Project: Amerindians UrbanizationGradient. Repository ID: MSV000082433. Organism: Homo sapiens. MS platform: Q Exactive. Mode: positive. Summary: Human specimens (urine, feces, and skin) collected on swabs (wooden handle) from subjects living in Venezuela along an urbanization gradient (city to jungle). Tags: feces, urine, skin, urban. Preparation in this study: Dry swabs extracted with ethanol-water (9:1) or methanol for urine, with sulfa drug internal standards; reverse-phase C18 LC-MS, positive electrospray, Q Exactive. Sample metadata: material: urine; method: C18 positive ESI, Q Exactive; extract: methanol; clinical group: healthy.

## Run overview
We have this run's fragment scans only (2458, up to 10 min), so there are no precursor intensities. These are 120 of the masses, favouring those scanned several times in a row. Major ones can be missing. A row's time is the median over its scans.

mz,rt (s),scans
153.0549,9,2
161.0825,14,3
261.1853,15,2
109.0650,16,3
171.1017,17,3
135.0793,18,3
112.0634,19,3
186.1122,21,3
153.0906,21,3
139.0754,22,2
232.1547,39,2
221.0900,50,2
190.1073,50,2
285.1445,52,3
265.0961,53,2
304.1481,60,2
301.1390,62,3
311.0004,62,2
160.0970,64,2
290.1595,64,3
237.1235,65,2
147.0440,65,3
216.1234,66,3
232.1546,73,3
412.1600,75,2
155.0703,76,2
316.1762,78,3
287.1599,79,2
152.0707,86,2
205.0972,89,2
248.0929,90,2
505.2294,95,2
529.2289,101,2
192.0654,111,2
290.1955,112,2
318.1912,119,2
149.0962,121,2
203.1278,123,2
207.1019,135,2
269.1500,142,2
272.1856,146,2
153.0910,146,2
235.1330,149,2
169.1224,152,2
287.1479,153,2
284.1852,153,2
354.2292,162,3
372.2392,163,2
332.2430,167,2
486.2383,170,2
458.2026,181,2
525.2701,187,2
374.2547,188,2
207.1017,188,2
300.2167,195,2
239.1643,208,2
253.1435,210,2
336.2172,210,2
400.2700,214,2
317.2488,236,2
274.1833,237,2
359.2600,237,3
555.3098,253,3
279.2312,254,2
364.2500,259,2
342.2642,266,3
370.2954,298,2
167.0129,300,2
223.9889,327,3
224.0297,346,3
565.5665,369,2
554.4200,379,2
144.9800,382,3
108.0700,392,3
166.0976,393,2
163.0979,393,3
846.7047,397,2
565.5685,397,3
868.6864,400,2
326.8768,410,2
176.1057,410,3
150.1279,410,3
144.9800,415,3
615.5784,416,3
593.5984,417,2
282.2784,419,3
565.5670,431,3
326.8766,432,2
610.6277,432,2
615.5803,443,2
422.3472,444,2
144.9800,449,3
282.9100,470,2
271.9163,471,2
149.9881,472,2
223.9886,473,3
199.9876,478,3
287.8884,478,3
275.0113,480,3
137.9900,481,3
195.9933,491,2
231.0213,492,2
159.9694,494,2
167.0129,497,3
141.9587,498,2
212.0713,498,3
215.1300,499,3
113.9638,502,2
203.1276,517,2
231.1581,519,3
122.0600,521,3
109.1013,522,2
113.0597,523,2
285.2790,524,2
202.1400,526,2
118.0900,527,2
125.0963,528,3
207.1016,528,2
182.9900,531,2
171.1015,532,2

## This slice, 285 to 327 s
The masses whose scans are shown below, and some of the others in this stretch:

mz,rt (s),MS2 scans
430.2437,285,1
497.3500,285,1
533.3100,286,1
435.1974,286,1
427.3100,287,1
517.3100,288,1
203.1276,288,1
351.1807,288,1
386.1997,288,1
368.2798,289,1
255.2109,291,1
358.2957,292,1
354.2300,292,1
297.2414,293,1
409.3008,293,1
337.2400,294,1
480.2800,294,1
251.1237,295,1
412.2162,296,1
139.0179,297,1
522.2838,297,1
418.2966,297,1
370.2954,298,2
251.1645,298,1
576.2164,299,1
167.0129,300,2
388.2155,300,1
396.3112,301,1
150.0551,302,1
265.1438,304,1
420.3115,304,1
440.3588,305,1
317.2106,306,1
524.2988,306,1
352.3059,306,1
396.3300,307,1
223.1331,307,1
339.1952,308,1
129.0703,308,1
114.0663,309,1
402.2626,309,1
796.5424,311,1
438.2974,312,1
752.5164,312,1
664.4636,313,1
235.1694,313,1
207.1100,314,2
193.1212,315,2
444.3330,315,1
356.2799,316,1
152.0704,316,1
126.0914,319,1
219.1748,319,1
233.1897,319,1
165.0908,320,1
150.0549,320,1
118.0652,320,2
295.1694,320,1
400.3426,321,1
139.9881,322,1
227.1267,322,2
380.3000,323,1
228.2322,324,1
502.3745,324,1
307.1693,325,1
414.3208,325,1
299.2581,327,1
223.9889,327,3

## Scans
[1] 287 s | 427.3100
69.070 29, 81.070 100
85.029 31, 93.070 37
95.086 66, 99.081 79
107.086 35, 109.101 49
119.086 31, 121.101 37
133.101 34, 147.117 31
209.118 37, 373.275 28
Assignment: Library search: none. Tentative formulas, best first: C23H44N2O3P+, score 0.09. Small ions: 147.117 C11H15+, 133.101 C10H13+, 121.101 C9H13+, 119.086 C9H11+, 109.101 C8H13+, 107.086 C8H11+, 95.086 C7H11+, 93.070 C7H9+, 85.029 C4H5O2+, 81.070 C6H9+, 69.070 C5H9+.

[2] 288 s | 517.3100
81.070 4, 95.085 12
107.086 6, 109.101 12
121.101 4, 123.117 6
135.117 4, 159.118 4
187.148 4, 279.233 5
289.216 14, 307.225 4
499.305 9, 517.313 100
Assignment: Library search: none. No formula scored well. Small ions: 159.118 C12H15+, 135.117 C10H15+, 123.117 C9H15+, 121.101 C9H13+, 109.101 C8H13+, 107.086 C8H11+, 95.085 C7H11+, 81.070 C6H9+.

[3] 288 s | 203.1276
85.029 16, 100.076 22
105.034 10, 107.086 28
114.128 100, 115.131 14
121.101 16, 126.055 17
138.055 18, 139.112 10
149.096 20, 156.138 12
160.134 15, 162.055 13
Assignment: Ion formula probably C10H19O4+. Possibly formed in the source. Much of the strong signal is not assigned to this ion.

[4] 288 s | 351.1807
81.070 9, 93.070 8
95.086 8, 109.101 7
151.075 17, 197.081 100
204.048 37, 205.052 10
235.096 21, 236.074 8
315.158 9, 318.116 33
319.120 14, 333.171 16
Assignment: Ion formula probably C19H27O6+.
Fragment ions:
  81.070: C6H9+
  93.070: C7H9+
  95.086: C7H11+
  109.101: C8H13+
  151.075: C9H11O2+
  197.081: C10H13O4+
  235.096: C13H15O4+
  315.158: C19H23O4+
  333.171: C19H25O5+

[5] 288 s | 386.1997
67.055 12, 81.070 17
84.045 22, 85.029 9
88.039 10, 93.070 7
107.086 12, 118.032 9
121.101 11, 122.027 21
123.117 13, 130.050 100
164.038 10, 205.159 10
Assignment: C19H32NO5S+; most likely C19H31NO5S as [M+H]+. No structure assigned. Likely class: Carboxylic acids and derivatives.
Fragment ions:
  67.055: C5H7+
  81.070: C6H9+
  84.045: C4H6NO+
  85.029: C4H5O2+
  88.039: C3H6NO2+
  93.070: C7H9+
  107.086: C8H11+
  118.032: C4H8NOS+
  121.101: C9H13+
  122.027: C3H8NO2S+
  123.117: C9H15+
  130.050: C5H8NO3+
  164.038: C5H10NO3S+
  205.159: C14H21O+

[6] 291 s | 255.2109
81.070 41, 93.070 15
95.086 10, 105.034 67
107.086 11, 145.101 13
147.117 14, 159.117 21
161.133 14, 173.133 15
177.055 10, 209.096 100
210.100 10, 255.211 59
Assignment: Ion formula probably C19H27+.

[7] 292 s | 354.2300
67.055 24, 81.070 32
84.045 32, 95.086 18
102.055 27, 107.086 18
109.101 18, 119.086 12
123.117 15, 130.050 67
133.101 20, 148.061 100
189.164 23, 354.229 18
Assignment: C19H32NO5+; most likely C19H31NO5 as [M+H]+. No structure assigned.
Fragment ions:
  67.055: C5H7+
  81.070: C6H9+
  84.045: C4H6NO+
  95.086: C7H11+
  102.055: C4H8NO2+
  107.086: C8H11+
  109.101: C8H13+
  119.086: C9H11+
  123.117: C9H15+
  130.050: C5H8NO3+
  133.101: C10H13+
  148.061: C5H10NO4+
  189.164: C14H21+
  354.229: C19H32NO5+ (precursor)

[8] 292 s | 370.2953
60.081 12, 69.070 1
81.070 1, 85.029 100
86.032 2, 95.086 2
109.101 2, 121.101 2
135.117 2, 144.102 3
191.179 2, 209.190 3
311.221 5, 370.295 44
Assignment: C21H40NO4+; most likely C21H40NO4 as [M]+. No structure assigned.
Fragment ions:
  60.081: C3H10N+
  85.029: C4H5O2+
  311.221: C18H31O4+
  370.295: C21H40NO4+ (precursor)

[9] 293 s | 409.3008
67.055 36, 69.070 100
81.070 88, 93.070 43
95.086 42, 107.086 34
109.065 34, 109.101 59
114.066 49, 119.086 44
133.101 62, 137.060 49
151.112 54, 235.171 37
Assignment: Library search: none. No formula scored well. Small ions: 151.112 C10H15O+, 133.101 C10H13+, 119.086 C9H11+, 109.101 C8H13+, 107.086 C8H11+, 95.086 C7H11+, 93.070 C7H9+, 81.070 C6H9+, 69.070 C5H9+, 67.055 C5H7+.

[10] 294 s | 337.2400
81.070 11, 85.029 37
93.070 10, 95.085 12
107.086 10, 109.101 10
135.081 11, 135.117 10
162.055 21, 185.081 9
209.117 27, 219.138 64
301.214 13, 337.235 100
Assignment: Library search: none. No formula scored well. Small ions: 135.117 C10H15+, 135.081 C9H11O+, 109.101 C8H13+, 107.086 C8H11+, 95.085 C7H11+, 93.070 C7H9+, 85.029 C4H5O2+, 81.070 C6H9+.

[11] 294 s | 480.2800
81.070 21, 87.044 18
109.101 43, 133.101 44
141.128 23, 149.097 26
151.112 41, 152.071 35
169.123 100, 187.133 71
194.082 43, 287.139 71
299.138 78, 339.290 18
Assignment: The ion is C22H42NO10+. A better scan would help confirm this.
Fragment ions:
  81.070: C6H9+
  87.044: C4H7O2+
  109.101: C8H13+
  133.101: C10H13+
  141.128: C9H17O+
  149.097: C10H13O+
  151.112: C10H15O+
  152.071: C8H10NO2+
  169.123: C10H17O2+
  187.133: C10H19O3+
  194.082: C10H12NO3+
  339.290: C21H39O3+

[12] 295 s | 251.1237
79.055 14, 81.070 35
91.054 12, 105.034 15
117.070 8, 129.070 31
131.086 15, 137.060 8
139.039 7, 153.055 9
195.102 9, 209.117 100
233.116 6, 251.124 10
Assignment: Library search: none. No formula scored well. Small ions: 81.070 C6H9+, 79.055 C6H7+.

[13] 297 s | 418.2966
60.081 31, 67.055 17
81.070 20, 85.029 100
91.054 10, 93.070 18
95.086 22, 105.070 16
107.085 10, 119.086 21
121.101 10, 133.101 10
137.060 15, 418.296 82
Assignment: Tentatively the lipid CAR 18:5 (C25H39NO4, [M+H]+).
Fragment ions:
  60.081: C3H10N+
  67.055: C5H7+
  81.070: C6H9+
  85.029: C4H5O2+
  91.054: C7H7+
  93.070: C7H9+
  95.086: C7H11+
  105.070: C8H9+
  107.085: C8H11+
  119.086: C9H11+
  121.101: C9H13+
  133.101: C10H13+
  137.060: C8H9O2+
  418.296: C25H40NO4+ (precursor)

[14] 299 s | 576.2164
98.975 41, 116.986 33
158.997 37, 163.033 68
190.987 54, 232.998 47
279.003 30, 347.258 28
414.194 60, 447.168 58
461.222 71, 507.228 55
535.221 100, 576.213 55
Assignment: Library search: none. No formula scored well.

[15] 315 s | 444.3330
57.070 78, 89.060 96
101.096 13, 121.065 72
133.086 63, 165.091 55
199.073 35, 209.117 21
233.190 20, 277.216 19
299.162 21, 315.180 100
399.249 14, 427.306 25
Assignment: [M+NH4]+ of C24H42O6, probably CC(C)(C)CC(C)(C)c1ccc(OCCOCCOCCOCCOCCO)cc1.
Fragment ions:
  57.070: C4H9+ (*C(C)(C)C)
  101.096: C6H13O+
  121.065: C8H9O+
  165.091: C10H13O2+
  209.117: C12H17O3+
  233.190: C16H25O+ (*CCOc1ccc(C(C)(C)CC(C)(C)C)cc1)
  315.180: C16H27O6+ (*c1ccc(OCCOCCOCCOCCOCCO)cc1)
  427.306: C24H43O6+
Candidates for C24H42O6 [M+NH4]+, with the chance of each:
  0.75 CC(C)(C)CC(C)(C)c1ccc(OCCOCCOCCOCCOCCO)cc1
  0.25 something else

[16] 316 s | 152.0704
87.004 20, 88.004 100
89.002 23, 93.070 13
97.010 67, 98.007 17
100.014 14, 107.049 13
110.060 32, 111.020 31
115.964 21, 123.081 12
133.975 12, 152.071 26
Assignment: Ion formula probably C8H10NO2+. Much of the strong signal is not assigned to this ion.

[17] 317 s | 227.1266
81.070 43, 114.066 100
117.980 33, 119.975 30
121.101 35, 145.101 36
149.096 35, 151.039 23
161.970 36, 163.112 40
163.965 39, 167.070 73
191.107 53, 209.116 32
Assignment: Ion formula probably C12H19O4+. A better scan would help confirm this.
Fragment ions:
  81.070: C6H9+
  121.101: C9H13+
  145.101: C11H13+
  149.096: C10H13O+
  163.112: C11H15O+
  167.070: C9H11O3+
  191.107: C12H15O2+
  209.116: C12H17O3+

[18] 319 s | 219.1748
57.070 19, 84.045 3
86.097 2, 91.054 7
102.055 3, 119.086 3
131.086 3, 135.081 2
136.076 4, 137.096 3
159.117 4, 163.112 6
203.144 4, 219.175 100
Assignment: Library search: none. No formula scored well. Precursor loses C4H8 to 163.112. Small ions: 159.117 C12H15+, 131.086 C10H11+, 119.086 C9H11+, 91.054 C7H7+, 57.070 C4H9+. Often a marker: 91.054 (benzyl or tropylium); isomers are possible.

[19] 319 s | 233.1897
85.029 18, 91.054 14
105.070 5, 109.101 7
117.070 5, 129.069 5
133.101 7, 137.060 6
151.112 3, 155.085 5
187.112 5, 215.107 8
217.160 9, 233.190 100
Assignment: Ion formula probably C16H25O+.
Fragment ions:
  91.054: C7H7+
  105.070: C8H9+
  109.101: C8H13+
  117.070: C9H9+
  133.101: C10H13+
  151.112: C10H15O+
  217.160: C15H21O+
  233.190: C16H25O+ (precursor)

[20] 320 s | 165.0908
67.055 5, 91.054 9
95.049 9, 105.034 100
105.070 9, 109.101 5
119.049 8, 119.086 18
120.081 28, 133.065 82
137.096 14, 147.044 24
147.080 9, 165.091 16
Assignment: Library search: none. Tentative formulas, best first: C10H13O2+, score 0.86. If C10H13O2+: fragments: 147.080 C10H11O+, 137.096 C9H13O+, 133.065 C9H9O+, 119.086 C9H11+, 119.049 C8H7O+, 109.101 C8H13+, 105.070 C8H9+, 105.034 C7H5O+, 95.049 C6H7O+, 91.054 C7H7+, 67.055 C5H7+. Precursor loses CO to 137.096, CH4O to 133.065, CH2O2 to 119.086.

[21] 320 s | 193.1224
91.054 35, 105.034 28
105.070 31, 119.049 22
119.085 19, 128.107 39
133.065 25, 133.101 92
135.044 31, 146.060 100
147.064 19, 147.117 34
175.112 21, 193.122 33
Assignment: The ion is C12H17O2+.
Fragment ions:
  91.054: C7H7+
  105.034: C7H5O+
  105.070: C8H9+
  119.049: C8H7O+
  119.085: C9H11+
  133.065: C9H9O+
  133.101: C10H13+
  135.044: C8H7O2+
  147.117: C11H15+
  175.112: C12H15O+
  193.122: C12H17O2+ (precursor)
Candidates, with the chance of each:
  0.27 Jasmonic acid, CCC=CCC1C(=O)CCC1CC(=O)O as [M+H-H2O]+
  0.08 CC1(C)C2CC=C(C=CC(=O)O)C1C2 as [M+H]+
  0.65 something else

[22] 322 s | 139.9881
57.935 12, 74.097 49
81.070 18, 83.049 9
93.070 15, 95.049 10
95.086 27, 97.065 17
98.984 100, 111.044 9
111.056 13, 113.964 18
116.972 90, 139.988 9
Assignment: Reads as inorganic or metal-containing ion. A better scan would help confirm this.

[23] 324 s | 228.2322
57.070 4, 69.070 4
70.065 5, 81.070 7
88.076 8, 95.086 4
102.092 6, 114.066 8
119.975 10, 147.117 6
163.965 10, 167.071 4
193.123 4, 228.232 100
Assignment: Ion formula probably C14H30NO+.

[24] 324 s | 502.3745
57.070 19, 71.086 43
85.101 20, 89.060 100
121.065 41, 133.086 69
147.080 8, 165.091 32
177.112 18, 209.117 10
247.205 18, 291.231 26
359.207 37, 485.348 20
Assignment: C27H52NO7+; most likely C27H48O7 as [M+NH4]+. No structure assigned.
Fragment ions:
  57.070: C4H9+
  71.086: C5H11+
  85.101: C6H13+
  121.065: C8H9O+
  147.080: C10H11O+
  165.091: C10H13O2+
  209.117: C12H17O3+
  247.205: C17H27O+
  359.207: C18H31O7+
  485.348: C27H49O7+
Candidates for C27H48O7 [M+NH4]+, with the chance of each:
  0.21 CCCCCCC(C)(C)c1ccc(OCCOCCOCCOCCOCCOCCO)cc1
  0.14 CCCCCCCCCc1ccc(OCCOCCOCCOCCOCCOCCO)cc1
  0.65 something else

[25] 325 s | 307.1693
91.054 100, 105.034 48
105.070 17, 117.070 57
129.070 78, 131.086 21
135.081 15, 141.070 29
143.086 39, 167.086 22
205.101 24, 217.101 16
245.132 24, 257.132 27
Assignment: C21H23O2+; most likely C21H22O2 as [M+H]+. No structure assigned.
Fragment ions:
  91.054: C7H7+
  105.034: C7H5O+
  105.070: C8H9+
  117.070: C9H9+
  129.070: C10H9+
  131.086: C10H11+
  135.081: C9H11O+
  141.070: C11H9+
  143.086: C11H11+
  167.086: C13H11+
  205.101: C16H13+
  217.101: C17H13+
  245.132: C19H17+
  257.132: C20H17+

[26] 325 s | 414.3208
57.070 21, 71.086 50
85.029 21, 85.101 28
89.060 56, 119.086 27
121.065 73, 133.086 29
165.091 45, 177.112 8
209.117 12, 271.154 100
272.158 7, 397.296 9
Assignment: C23H44NO5+; most likely C23H40O5 as [M+NH4]+. No structure assigned.
Fragment ions:
  57.070: C4H9+
  71.086: C5H11+
  85.029: C4H5O2+
  85.101: C6H13+
  119.086: C9H11+
  121.065: C8H9O+
  165.091: C10H13O2+
  209.117: C12H17O3+
  271.154: C14H23O5+
  397.296: C23H41O5+

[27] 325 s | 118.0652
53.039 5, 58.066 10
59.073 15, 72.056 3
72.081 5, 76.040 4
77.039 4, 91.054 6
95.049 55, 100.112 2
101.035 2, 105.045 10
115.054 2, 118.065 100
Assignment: The ion is C8H8N+.

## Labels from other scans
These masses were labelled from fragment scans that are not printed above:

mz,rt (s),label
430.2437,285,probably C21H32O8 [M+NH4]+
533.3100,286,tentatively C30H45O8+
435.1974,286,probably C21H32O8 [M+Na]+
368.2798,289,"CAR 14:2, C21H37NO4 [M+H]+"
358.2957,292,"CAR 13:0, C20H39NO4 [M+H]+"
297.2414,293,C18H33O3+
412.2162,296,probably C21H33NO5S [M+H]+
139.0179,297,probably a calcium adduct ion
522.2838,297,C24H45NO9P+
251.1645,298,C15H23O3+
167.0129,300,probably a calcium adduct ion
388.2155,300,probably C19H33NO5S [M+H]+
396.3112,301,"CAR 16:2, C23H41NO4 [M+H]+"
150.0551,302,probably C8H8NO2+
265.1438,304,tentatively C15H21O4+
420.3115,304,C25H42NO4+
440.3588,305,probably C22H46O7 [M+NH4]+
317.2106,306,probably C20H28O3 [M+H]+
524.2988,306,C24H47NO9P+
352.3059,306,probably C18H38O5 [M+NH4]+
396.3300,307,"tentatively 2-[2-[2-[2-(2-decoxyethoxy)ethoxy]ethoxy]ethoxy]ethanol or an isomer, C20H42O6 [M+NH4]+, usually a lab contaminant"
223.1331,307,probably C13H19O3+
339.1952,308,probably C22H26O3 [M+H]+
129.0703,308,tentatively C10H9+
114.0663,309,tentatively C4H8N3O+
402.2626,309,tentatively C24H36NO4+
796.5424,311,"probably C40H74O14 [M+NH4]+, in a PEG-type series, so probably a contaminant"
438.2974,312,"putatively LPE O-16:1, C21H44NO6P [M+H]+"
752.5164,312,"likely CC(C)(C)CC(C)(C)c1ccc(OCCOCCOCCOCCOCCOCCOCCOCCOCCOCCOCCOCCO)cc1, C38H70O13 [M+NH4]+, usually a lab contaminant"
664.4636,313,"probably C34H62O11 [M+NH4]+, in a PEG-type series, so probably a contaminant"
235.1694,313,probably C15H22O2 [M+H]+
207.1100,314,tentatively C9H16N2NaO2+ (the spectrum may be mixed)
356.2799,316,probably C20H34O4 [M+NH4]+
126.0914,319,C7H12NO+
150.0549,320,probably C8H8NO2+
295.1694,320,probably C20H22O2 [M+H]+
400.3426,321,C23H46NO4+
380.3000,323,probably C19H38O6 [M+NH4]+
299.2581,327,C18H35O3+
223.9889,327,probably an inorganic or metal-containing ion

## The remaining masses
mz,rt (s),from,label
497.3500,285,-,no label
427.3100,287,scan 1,no label
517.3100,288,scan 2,no label
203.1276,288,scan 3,tentatively C10H19O4+ (the spectrum may be mixed)
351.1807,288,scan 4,tentatively C19H27O6+
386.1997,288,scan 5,probably C19H31NO5S [M+H]+
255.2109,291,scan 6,tentatively C19H27+
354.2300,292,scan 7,probably C19H31NO5 [M+H]+
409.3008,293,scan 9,no label
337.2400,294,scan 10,no label
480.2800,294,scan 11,probably C22H42NO10+
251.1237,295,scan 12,no label
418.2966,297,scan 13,"tentatively CAR 18:5, C25H39NO4 [M+H]+"
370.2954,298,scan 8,probably C21H40NO4 [M]+
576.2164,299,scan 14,no label
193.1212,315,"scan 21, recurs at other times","C12H17O2+ (perhaps background, or a peak's tail)"
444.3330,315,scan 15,"likely CC(C)(C)CC(C)(C)c1ccc(OCCOCCOCCOCCOCCO)cc1, C24H42O6 [M+NH4]+, usually a lab contaminant"
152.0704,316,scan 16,tentatively C8H10NO2+ (the spectrum may be mixed)
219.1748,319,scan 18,no label
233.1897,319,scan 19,tentatively C16H25O+
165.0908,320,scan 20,no label
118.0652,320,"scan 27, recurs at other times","probably C8H8N+ (perhaps background, or a peak's tail)"
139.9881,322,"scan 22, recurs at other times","probably an inorganic or metal-containing ion (perhaps background, or a peak's tail)"
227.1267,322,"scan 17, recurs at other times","tentatively C12H19O4+ (perhaps background, or a peak's tail)"
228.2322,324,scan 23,tentatively C14H30NO+
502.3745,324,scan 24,probably C27H48O7 [M+NH4]+
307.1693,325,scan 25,probably C21H22O2 [M+H]+
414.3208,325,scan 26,probably C23H40O5 [M+NH4]+